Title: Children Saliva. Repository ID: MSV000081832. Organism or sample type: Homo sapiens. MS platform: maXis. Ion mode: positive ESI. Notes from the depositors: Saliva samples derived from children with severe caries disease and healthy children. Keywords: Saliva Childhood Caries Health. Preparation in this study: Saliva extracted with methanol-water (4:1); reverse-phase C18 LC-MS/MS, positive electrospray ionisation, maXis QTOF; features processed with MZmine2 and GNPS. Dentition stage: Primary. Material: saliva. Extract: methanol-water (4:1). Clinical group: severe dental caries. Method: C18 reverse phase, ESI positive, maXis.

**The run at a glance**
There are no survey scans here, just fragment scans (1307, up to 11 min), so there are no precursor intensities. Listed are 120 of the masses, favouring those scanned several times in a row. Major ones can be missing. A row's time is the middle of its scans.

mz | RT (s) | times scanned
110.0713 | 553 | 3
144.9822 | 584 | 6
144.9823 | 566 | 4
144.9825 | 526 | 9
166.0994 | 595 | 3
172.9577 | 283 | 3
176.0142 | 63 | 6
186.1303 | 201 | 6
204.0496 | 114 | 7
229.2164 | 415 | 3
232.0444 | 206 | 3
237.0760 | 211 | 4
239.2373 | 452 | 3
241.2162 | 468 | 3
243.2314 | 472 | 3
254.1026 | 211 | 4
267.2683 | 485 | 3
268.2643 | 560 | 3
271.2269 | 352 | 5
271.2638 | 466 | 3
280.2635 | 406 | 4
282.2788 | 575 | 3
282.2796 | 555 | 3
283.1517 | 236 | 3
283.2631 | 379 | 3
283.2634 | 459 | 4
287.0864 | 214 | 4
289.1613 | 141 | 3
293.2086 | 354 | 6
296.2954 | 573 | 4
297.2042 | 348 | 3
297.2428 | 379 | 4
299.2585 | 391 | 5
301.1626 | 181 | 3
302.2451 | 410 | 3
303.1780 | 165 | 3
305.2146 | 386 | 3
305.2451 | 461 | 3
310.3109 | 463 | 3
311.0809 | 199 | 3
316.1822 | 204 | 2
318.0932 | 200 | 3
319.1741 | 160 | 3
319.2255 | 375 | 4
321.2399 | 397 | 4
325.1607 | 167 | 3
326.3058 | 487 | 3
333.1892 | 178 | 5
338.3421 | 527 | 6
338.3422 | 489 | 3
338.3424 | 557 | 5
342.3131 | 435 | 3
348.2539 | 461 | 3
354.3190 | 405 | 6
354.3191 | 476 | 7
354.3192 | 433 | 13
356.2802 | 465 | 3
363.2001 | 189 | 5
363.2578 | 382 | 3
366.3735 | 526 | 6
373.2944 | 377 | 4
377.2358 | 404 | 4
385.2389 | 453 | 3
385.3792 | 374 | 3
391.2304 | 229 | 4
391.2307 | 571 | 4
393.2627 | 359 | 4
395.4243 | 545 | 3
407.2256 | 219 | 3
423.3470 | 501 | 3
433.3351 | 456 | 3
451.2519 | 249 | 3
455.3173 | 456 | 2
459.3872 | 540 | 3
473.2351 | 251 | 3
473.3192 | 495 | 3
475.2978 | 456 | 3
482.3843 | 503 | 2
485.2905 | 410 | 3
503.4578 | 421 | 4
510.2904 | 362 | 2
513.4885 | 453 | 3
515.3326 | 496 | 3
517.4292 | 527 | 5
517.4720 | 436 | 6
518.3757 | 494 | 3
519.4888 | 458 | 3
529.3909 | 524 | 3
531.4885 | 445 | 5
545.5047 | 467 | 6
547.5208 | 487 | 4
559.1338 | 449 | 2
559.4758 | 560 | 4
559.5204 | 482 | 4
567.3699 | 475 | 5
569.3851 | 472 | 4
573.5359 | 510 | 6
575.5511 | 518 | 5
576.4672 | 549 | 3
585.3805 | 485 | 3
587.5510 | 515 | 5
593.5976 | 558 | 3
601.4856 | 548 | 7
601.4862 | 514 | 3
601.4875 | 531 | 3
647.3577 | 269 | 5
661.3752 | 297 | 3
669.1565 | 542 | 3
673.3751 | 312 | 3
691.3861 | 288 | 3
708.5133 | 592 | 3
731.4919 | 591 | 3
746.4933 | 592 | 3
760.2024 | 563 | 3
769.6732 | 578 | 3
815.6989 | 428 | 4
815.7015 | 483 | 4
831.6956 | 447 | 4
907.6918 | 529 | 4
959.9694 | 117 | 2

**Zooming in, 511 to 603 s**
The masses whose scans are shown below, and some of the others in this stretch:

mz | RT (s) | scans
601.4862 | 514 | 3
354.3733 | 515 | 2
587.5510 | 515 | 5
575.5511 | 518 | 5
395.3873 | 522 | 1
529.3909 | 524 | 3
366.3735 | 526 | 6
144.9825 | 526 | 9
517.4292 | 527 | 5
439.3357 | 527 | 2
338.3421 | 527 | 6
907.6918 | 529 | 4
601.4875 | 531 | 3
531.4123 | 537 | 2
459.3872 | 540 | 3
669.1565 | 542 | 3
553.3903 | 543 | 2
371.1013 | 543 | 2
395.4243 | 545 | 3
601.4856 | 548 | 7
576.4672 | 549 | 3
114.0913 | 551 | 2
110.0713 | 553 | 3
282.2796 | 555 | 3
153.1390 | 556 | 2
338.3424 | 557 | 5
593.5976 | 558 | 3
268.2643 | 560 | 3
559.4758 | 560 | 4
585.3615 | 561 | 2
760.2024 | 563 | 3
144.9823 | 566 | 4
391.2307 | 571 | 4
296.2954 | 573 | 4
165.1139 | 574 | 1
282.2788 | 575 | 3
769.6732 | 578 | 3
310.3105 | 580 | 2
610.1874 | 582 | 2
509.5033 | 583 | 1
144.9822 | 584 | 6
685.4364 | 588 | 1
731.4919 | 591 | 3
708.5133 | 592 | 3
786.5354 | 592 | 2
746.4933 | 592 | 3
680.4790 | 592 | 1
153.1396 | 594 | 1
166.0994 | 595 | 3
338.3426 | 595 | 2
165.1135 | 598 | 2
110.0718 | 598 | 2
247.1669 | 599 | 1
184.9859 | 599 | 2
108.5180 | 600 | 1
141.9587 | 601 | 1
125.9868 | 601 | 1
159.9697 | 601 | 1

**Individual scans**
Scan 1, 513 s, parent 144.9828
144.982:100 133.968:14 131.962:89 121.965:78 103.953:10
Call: Reads as iron adduct ion (FeC3H7NO2+). Confidence 0.95.

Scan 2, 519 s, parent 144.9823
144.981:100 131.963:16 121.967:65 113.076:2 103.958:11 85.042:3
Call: Reads as iron adduct ion (FeC3H7NO2+). Confidence 0.95.

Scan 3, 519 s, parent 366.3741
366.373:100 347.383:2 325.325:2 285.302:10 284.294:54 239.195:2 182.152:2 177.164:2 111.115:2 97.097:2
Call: Likely N-cyclohexyloctadecanamide, CCCCCCCCCCCCCCCCCC(=O)NC1CCCCC1 or a close isomer (C24H47NO, [M+H]+). A better scan would help confirm this. Confidence 0.73.
Peak formulas, by exact mass: 284.294 = C18H38NO+ | 366.373 = C24H48NO+ precursor

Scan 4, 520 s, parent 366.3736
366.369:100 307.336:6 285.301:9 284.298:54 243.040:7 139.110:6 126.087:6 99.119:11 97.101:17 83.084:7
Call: Fragments with one fitting formula: 97.101 C7H13+.

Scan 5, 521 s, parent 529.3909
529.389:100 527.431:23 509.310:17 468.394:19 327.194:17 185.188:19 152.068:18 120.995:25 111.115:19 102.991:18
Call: Ion formula probably C33H53O5+. Some main peaks are unassigned, so the spectrum may be mixed.

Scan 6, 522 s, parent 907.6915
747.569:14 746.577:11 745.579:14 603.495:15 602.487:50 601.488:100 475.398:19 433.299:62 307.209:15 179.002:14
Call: Ion formula probably C52H96N2O8P+. Confidence 0.54.
Peak formulas, by exact mass: 602.487 = C34H69NO5P+ | 745.579 = C49H77O5+

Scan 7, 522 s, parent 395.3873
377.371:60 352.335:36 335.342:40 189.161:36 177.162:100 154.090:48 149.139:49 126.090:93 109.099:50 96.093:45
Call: Fragments with one fitting formula: 149.139 C5H17N4O+.

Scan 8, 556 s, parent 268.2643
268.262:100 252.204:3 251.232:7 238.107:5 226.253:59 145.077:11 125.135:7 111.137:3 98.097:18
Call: Ion formula C17H34NO+; adduct and structure open. Confidence 0.91.
Peak formulas, by exact mass: 98.097 = C6H12N+ | 226.253 = C15H32N+ | 268.262 = C17H34NO+ precursor

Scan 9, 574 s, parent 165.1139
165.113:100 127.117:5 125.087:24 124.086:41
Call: Ion formula C8H13N4+; adduct and structure open. Confidence 0.94.
Peak formulas, by exact mass: 124.086 = C6H10N3+ | 165.113 = C8H13N4+ precursor

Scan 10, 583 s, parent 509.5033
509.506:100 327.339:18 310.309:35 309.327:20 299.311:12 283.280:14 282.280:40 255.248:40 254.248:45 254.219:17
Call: Likely formula C32H64N2O2 ([M+H]+, ion C32H65N2O2+). Confidence 0.88.
Structure candidates for C32H64N2O2 [M+H]+, most likely first: N-[2-(tetradecanoylamino)ethyl]hexadecanamide, CCCCCCCCCCCCCCCC(=O)NCCNC(=O)CCCCCCCCCCCCC 50% | not listed 50%
Peak formulas, by exact mass: 254.248 = C16H32NO+ | 282.280 = C18H36NO+ | 309.327 = C20H41N2+ | 310.309 = C20H40NO+ | 327.339 = C20H43N2O+ | 509.506 = C32H65N2O2+ precursor

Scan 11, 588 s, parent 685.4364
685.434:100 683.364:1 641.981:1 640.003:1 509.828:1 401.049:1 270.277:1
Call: Ion formula C42H63NaO4P+; adduct and structure open. Another ion of the same compound would help confirm this.

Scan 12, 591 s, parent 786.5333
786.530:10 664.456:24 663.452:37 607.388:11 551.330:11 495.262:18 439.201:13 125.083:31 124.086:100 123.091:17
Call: Fragments with one fitting formula: 124.086 C6H10N3+, 123.091 C7H11N2+.

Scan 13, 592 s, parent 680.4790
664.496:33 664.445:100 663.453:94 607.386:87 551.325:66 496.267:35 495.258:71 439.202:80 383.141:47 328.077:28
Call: Ion formula probably C42H67NO4P+.

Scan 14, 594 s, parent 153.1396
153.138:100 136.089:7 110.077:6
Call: Ion formula probably C9H17N2+. A better scan would help confirm this.

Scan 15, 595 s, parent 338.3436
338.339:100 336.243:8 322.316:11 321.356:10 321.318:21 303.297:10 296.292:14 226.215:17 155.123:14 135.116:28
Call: Ion formula probably C22H44NO+. A better scan would help confirm this.

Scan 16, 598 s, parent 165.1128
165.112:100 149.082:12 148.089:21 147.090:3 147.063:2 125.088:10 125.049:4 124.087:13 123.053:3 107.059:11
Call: Ion formula probably C8H13N4+. A better scan would help confirm this.

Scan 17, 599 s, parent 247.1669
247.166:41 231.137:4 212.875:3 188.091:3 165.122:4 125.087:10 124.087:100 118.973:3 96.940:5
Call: Ion formula probably C12H19N6+. A better scan would help confirm this. Confidence 0.72.
Peak formulas, by exact mass: 124.087 = C6H10N3+ | 247.166 = C12H19N6+ precursor

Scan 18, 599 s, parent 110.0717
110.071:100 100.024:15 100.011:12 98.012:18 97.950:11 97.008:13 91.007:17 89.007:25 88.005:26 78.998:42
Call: Ion formula probably C5H8N3+. A better scan would help confirm this.

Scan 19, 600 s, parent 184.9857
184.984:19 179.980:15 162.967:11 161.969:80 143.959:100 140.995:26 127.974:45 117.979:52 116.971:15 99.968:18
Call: Reads as inorganic or metal-containing ion. Confidence 0.80.

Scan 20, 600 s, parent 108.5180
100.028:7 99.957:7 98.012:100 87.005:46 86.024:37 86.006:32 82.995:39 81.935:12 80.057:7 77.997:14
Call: Reads as inorganic or metal-containing ion. A better scan would help confirm this. Confidence 0.76.

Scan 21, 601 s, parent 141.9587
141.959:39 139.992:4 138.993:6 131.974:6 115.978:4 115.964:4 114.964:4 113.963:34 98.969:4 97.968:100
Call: Reads as inorganic or metal-containing ion. Confidence 0.80.

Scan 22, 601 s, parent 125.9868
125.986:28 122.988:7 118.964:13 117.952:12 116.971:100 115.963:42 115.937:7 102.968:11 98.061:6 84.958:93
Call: Reads as inorganic or metal-containing ion. Confidence 0.80.

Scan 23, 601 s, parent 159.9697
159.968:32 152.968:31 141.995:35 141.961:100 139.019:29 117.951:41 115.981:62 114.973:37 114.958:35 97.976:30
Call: Reads as inorganic or metal-containing ion. A better scan would help confirm this. Confidence 0.75.

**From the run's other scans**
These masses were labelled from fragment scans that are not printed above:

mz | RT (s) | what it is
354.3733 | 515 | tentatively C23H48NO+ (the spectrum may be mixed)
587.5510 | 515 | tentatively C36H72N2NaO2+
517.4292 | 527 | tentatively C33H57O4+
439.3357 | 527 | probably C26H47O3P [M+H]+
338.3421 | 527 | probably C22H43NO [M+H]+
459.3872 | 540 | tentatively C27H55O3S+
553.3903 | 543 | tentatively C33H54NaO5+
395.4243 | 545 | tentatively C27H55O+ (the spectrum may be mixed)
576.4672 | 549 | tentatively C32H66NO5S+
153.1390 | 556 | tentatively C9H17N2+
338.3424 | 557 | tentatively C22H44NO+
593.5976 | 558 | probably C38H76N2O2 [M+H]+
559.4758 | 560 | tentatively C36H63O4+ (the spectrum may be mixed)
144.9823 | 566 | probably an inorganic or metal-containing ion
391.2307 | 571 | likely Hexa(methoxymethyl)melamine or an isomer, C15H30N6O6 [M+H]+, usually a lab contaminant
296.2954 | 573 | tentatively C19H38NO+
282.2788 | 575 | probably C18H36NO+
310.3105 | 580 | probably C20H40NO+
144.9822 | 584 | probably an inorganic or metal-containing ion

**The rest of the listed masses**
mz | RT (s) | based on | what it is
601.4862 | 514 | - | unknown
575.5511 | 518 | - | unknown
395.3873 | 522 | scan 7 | unknown
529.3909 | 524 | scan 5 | tentatively C33H53O5+ (the spectrum may be mixed)
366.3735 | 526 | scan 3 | likely N-cyclohexyloctadecanamide or an isomer, C24H47NO [M+H]+, usually a lab contaminant
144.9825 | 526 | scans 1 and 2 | probably an iron adduct ion
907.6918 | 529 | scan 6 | tentatively C52H96N2O8P+
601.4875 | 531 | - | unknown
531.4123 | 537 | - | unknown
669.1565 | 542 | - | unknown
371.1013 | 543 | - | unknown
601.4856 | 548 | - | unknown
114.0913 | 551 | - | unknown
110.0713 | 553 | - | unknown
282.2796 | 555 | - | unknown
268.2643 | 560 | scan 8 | C17H34NO+
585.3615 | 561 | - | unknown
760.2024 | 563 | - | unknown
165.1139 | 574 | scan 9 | C8H13N4+
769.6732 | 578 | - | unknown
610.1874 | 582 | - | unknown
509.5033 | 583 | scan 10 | probably C32H64N2O2 [M+H]+
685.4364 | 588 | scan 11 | probably C42H63NaO4P+
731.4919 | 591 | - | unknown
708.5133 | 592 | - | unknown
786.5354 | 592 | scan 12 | unknown
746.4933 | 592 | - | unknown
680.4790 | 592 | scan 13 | tentatively C42H67NO4P+
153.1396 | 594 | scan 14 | tentatively C9H17N2+
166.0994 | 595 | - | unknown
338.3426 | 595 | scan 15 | tentatively C22H44NO+
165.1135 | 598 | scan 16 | tentatively C8H13N4+
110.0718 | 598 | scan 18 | tentatively C5H8N3+
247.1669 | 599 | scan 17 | tentatively C12H19N6+
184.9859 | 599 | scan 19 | probably an inorganic or metal-containing ion
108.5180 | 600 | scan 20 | probably an inorganic or metal-containing ion
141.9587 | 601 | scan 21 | probably an inorganic or metal-containing ion
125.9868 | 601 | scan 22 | probably an inorganic or metal-containing ion
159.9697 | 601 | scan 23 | probably an inorganic or metal-containing ion